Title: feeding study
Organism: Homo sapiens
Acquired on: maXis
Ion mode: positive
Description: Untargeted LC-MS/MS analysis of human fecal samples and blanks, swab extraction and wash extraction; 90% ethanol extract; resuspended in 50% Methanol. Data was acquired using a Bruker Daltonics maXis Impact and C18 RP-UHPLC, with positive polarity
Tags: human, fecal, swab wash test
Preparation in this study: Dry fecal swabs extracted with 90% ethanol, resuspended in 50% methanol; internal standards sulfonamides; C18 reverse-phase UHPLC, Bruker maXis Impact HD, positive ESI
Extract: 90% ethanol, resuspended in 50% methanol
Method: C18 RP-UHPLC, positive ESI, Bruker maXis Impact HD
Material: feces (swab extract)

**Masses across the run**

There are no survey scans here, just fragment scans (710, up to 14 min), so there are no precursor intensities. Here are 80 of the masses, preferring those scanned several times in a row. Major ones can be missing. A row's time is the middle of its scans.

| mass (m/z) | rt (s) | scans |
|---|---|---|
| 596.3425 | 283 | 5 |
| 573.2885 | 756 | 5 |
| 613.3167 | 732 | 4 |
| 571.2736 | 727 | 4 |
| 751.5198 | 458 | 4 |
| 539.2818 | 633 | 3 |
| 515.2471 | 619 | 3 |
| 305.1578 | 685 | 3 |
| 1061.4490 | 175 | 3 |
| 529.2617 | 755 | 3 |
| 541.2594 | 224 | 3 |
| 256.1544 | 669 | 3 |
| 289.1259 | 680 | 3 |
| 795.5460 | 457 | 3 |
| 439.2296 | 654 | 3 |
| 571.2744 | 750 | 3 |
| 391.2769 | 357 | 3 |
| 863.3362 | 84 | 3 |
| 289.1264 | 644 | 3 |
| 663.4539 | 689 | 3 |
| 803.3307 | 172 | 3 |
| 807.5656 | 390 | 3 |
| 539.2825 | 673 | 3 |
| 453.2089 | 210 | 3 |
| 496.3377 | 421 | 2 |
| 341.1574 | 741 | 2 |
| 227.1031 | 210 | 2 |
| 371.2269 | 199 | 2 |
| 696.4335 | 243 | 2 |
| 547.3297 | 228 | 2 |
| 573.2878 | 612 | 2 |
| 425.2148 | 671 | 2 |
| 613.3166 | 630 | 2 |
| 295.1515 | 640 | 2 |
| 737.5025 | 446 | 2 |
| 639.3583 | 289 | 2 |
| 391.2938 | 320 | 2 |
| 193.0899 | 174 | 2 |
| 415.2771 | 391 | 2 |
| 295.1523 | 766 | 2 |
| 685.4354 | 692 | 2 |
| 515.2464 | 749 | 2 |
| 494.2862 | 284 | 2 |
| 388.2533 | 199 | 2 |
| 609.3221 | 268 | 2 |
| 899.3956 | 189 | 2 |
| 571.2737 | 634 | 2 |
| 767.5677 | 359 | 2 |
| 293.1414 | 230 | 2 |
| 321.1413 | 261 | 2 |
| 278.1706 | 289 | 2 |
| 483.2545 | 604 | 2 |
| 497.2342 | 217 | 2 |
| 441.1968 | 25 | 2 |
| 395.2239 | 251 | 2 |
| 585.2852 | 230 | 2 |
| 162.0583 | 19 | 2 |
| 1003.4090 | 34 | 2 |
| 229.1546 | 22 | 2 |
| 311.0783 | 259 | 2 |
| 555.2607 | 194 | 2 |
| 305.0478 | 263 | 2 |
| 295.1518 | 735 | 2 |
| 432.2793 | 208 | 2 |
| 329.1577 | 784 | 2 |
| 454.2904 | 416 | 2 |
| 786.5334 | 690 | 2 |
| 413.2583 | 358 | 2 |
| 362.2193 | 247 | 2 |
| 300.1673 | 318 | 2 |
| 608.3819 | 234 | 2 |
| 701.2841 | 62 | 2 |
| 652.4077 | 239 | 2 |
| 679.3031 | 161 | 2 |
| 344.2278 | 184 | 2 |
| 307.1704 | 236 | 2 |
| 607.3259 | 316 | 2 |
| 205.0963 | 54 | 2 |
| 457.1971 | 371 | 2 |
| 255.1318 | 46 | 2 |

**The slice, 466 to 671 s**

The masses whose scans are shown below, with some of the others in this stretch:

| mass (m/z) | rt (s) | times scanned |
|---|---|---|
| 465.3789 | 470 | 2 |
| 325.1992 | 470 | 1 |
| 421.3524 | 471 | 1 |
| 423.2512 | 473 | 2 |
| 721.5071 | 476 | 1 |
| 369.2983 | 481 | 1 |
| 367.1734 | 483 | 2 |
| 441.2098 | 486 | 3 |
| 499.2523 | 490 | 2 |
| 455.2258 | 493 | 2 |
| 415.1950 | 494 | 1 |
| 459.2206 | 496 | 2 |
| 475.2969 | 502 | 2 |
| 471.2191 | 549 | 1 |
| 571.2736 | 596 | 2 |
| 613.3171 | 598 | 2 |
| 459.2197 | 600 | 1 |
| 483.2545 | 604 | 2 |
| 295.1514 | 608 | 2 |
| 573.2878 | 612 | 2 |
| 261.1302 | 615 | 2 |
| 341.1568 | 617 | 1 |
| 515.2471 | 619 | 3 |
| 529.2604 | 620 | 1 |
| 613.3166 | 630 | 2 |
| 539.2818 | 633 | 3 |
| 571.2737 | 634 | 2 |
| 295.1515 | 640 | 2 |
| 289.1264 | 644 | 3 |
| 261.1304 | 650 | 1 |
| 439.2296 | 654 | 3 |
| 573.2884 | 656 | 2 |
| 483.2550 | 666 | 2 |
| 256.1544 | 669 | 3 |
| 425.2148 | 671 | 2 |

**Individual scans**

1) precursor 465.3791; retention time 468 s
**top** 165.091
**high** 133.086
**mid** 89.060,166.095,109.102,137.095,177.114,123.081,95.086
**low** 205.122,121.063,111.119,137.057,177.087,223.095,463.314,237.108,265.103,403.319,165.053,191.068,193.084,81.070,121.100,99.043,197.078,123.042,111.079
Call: Best ion formula, uncertain: C25H53O7+. A better scan would help confirm this.
Assigned peaks:
  205.122: C13H17O2+
  165.091: C10H13O2+
  137.095: C9H13O+
  121.063: C8H9O+
  109.102: C8H13+
  95.086: C7H11+
Chance of each structure for C25H52O7 [M+H]+:
  CCCCCCCCCCCCCOCCOCCOCCOCCOCCOCCO, p=0.31
  CC(C)CCCCCCCCCCOCCOCCOCCOCCOCCOCCO, p=0.03
  something else, p=0.66

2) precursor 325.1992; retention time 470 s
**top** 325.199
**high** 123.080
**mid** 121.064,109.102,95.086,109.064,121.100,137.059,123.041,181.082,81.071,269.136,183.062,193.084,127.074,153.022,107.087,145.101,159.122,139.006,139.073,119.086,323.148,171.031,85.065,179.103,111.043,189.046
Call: Best ion formula, uncertain: C18H29O5+.
Assigned peaks:
  325.199: C18H29O5+ precursor
  269.136: C14H21O5+
  193.084: C11H13O3+
  145.101: C11H13+
  137.059: C8H9O2+
  127.074: C7H11O2+
  121.100: C9H13+
  121.064: C8H9O+
  119.086: C9H11+
  111.043: C6H7O2+
  109.102: C8H13+
  109.064: C7H9O+
  107.087: C8H11+
  95.086: C7H11+
  85.065: C5H9O+
  81.071: C6H9+

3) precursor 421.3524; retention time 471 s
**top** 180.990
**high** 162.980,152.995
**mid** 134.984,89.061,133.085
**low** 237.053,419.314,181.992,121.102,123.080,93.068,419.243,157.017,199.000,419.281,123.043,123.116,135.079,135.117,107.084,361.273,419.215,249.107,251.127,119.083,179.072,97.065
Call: Best ion formula, uncertain: C23H49O6+. Some main peaks are unassigned, so the spectrum may be mixed.

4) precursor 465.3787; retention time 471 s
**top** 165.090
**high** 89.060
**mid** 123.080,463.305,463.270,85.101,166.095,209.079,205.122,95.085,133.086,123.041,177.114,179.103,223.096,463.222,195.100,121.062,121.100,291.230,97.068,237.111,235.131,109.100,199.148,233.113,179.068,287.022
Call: Best ion formula, uncertain: C25H53O7+. A better scan would help confirm this.
Assigned peaks:
  205.122: C13H17O2+
  199.148: C15H19+
  195.100: C11H15O3+
  165.090: C10H13O2+
  121.100: C9H13+
  109.100: C8H13+
  95.085: C7H11+
  85.101: C6H13+
Chance of each structure for C25H52O7 [M+H]+:
  CCCCCCCCCCCCCOCCOCCOCCOCCOCCOCCO, p=0.31
  CC(C)CCCCCCCCCCOCCOCCOCCOCCOCCOCCO, p=0.03
  something else, p=0.66

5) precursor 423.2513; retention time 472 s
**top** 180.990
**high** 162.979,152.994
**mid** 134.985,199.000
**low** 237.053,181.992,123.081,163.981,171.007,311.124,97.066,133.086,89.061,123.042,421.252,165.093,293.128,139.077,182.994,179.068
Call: [M+H]+ of C20H39O7P; best candidate, uncertain: dibutyl 2-dibutoxyphosphorylbutanedioate, CCCCOC(=O)CC(C(=O)OCCCC)P(=O)(OCCCC)OCCCC. A better scan would help confirm this.
Assigned peaks:
  237.053: C8H14O6P+
  180.990: C4H6O6P+
  162.979: C4H4O5P+
  152.994: C3H6O5P+
  134.985: C3H4O4P+
Chance of each structure for C20H39O7P [M+H]+:
  dibutyl 2-dibutoxyphosphorylbutanedioate, CCCCOC(=O)CC(C(=O)OCCCC)P(=O)(OCCCC)OCCCC, p=0.57
  something else, p=0.43

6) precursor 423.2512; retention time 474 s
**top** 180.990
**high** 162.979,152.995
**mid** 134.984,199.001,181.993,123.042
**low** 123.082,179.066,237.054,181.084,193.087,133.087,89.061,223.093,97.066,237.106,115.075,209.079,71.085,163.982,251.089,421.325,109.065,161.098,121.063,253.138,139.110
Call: [M+H]+ of C20H39O7P; best candidate, uncertain: dibutyl 2-dibutoxyphosphorylbutanedioate, CCCCOC(=O)CC(C(=O)OCCCC)P(=O)(OCCCC)OCCCC. A better scan would help confirm this.
Assigned peaks:
  180.990: C4H6O6P+
  162.979: C4H4O5P+
  152.995: C3H6O5P+
  134.984: C3H4O4P+
Chance of each structure for C20H39O7P [M+H]+:
  dibutyl 2-dibutoxyphosphorylbutanedioate, CCCCOC(=O)CC(C(=O)OCCCC)P(=O)(OCCCC)OCCCC, p=0.56
  something else, p=0.44

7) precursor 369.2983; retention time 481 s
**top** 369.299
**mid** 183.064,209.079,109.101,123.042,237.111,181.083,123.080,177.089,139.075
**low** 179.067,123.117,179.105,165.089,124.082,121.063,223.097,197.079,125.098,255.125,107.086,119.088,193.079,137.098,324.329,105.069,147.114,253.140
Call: Best ion formula, uncertain: C22H41O4+.

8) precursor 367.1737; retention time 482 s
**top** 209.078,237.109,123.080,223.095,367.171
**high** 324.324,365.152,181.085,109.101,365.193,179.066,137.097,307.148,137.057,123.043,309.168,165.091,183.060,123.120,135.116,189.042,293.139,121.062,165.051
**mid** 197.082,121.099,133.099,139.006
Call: Best ion formula, uncertain: C17H28NaO7+. This spectrum alone may not be enough to confirm it.
Assigned peaks:
  367.171: C17H28NaO7+ precursor
  307.148: C15H24NaO5+
  293.139: C16H21O5+
  237.109: C11H18NaO4+
  209.078: C9H14NaO4+
  197.082: C10H13O4+
  179.066: C8H12NaO3+
  165.091: C10H13O2+
  165.051: C7H10NaO3+
  137.097: C9H13O+
  137.057: C6H10NaO2+
  121.062: C6H10NaO+

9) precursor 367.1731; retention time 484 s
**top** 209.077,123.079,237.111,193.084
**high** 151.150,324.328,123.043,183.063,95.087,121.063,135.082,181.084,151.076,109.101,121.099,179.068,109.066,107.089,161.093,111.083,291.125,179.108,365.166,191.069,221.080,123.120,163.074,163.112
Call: Best ion formula, uncertain: C19H23N6S+. A better scan would help confirm this. Some main peaks are unassigned, so the spectrum may be mixed.

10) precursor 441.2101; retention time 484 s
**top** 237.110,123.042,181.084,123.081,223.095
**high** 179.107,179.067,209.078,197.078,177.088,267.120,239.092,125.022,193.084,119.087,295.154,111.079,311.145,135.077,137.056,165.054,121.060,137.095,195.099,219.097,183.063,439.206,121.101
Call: Ion C20H34NaO9+, likely [M+Na]+ of C20H34O9; structure open. A better scan would help confirm this.
Assigned peaks:
  239.092: C12H15O5+
  219.097: C11H16NaO3+
  209.078: C9H14NaO4+
  197.078: C8H14NaO4+
  179.107: C11H15O2+
  179.067: C8H12NaO3+
  177.088: C9H14NaO2+
  165.054: C9H9O3+
  137.056: C6H10NaO2+
  135.077: C7H12NaO+
  121.101: C9H13+
  121.060: C6H10NaO+
  119.087: C9H11+

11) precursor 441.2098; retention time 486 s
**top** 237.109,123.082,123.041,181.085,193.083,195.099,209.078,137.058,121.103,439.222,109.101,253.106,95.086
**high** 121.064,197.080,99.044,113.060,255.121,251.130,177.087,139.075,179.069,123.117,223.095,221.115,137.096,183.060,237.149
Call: Ion C20H34NaO9+, likely [M+Na]+ of C20H34O9; structure open. A better scan would help confirm this.
Assigned peaks:
  251.130: C14H19O4+
  237.149: C14H21O3+
  209.078: C9H14NaO4+
  193.083: C9H14NaO3+
  177.087: C9H14NaO2+
  139.075: C8H11O2+
  137.096: C9H13O+
  123.117: C9H15+
  121.103: C9H13+
  121.064: C8H9O+
  113.060: C6H9O2+
  109.101: C8H13+
  99.044: C5H7O2+
  95.086: C7H11+

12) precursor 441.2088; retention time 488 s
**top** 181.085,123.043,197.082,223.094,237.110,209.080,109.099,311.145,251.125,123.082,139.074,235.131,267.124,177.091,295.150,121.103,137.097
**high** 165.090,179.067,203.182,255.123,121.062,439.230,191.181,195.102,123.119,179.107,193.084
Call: Best ion formula, uncertain: C20H34NaO9+. A better scan would help confirm this.
Assigned peaks:
  295.150: C14H24NaO5+
  267.124: C14H19O5+
  197.082: C10H13O4+
  195.102: C11H15O3+
  191.181: C14H23+
  179.107: C11H15O2+
  179.067: C8H12NaO3+
  177.091: C11H13O2+
  137.097: C9H13O+
  121.062: C6H10NaO+

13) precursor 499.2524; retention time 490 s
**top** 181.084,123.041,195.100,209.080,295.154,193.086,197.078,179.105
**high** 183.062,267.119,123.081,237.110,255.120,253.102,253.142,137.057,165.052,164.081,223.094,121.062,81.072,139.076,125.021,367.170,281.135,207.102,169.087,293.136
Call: No annotation.

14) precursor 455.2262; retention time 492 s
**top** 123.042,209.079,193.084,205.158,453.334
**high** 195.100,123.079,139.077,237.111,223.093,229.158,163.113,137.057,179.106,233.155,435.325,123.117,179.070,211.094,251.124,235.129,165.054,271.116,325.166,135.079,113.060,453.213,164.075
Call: Ion C21H36NaO9+, likely [M+Na]+ of C21H36O9; structure open. A better scan would help confirm this.
Assigned peaks:
  325.166: C17H25O6+
  251.124: C12H20NaO4+
  235.129: C12H20NaO3+
  233.155: C15H21O2+
  223.093: C10H16NaO4+
  163.113: C11H15O+
  139.077: C8H11O2+
  137.057: C6H10NaO2+
  123.117: C9H15+
  113.060: C6H9O2+

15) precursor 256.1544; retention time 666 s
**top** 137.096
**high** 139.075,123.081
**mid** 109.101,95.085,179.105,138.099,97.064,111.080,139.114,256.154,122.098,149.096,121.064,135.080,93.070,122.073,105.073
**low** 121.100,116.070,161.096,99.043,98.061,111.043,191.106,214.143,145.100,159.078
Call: The ion is C13H22NO4+.
Assigned peaks:
  256.154: C13H22NO4+ precursor
  214.143: C11H20NO3+
  191.106: C12H15O2+
  179.105: C11H15O2+
  161.096: C11H13O+
  149.096: C10H13O+
  145.100: C11H13+
  139.075: C8H11O2+
  137.096: C9H13O+
  135.080: C9H11O+
  122.098: C8H12N+
  121.100: C9H13+
  121.064: C8H9O+
  116.070: C5H10NO2+
  111.080: C7H11O+
  111.043: C6H7O2+
  109.101: C8H13+
  99.043: C5H7O2+
  98.061: C5H8NO+
  97.064: C6H9O+
  95.085: C7H11+
  93.070: C7H9+

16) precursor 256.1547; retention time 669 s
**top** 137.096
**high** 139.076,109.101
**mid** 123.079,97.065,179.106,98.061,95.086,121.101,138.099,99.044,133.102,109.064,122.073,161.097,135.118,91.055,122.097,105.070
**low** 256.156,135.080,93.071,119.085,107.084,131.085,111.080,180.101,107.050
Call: The ion is C13H22NO4+.
Assigned peaks:
  256.156: C13H22NO4+ precursor
  179.106: C11H15O2+
  161.097: C11H13O+
  139.076: C8H11O2+
  137.096: C9H13O+
  135.118: C10H15+
  135.080: C9H11O+
  133.102: C10H13+
  131.085: C10H11+
  122.097: C8H12N+
  121.101: C9H13+
  119.085: C9H11+
  109.101: C8H13+
  109.064: C7H9O+
  107.084: C8H11+
  105.070: C8H9+
  99.044: C5H7O2+
  98.061: C5H8NO+
  97.065: C6H9O+
  95.086: C7H11+
  93.071: C7H9+
  91.055: C7H7+

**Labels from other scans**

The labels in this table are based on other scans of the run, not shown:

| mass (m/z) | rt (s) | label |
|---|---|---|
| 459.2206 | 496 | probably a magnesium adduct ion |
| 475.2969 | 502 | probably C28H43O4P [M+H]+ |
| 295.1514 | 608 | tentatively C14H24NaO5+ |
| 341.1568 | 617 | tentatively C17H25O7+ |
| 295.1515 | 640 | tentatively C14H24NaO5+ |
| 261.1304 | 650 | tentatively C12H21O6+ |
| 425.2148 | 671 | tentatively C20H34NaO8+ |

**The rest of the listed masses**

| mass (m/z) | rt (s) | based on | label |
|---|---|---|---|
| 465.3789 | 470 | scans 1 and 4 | tentatively C25H53O7+ |
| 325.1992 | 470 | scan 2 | tentatively C18H29O5+ |
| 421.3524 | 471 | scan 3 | tentatively C23H49O6+ (the spectrum may be mixed) |
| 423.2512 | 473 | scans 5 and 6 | tentatively dibutyl 2-dibutoxyphosphorylbutanedioate, C20H39O7P [M+H]+, usually a lab contaminant |
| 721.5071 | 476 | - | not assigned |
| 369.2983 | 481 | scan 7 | tentatively C22H41O4+ |
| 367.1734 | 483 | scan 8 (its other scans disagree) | tentatively C17H28NaO7+ |
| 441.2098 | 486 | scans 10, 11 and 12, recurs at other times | probably C20H34O9 [M+Na]+ (perhaps background, or a peak's tail) |
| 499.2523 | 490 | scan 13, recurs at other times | not assigned (perhaps background, or a peak's tail) |
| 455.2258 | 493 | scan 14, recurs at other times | probably C21H36O9 [M+Na]+ (perhaps background, or a peak's tail) |
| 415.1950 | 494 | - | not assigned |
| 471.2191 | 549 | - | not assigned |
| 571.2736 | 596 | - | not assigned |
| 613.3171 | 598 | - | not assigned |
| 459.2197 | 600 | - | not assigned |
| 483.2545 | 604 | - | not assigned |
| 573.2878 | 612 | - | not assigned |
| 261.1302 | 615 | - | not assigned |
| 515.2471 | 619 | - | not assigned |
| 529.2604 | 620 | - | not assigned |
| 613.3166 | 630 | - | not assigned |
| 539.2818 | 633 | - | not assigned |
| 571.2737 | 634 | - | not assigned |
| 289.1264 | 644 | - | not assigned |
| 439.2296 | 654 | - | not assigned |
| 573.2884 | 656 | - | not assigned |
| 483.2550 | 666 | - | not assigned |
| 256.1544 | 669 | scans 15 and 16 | C13H22NO4+ |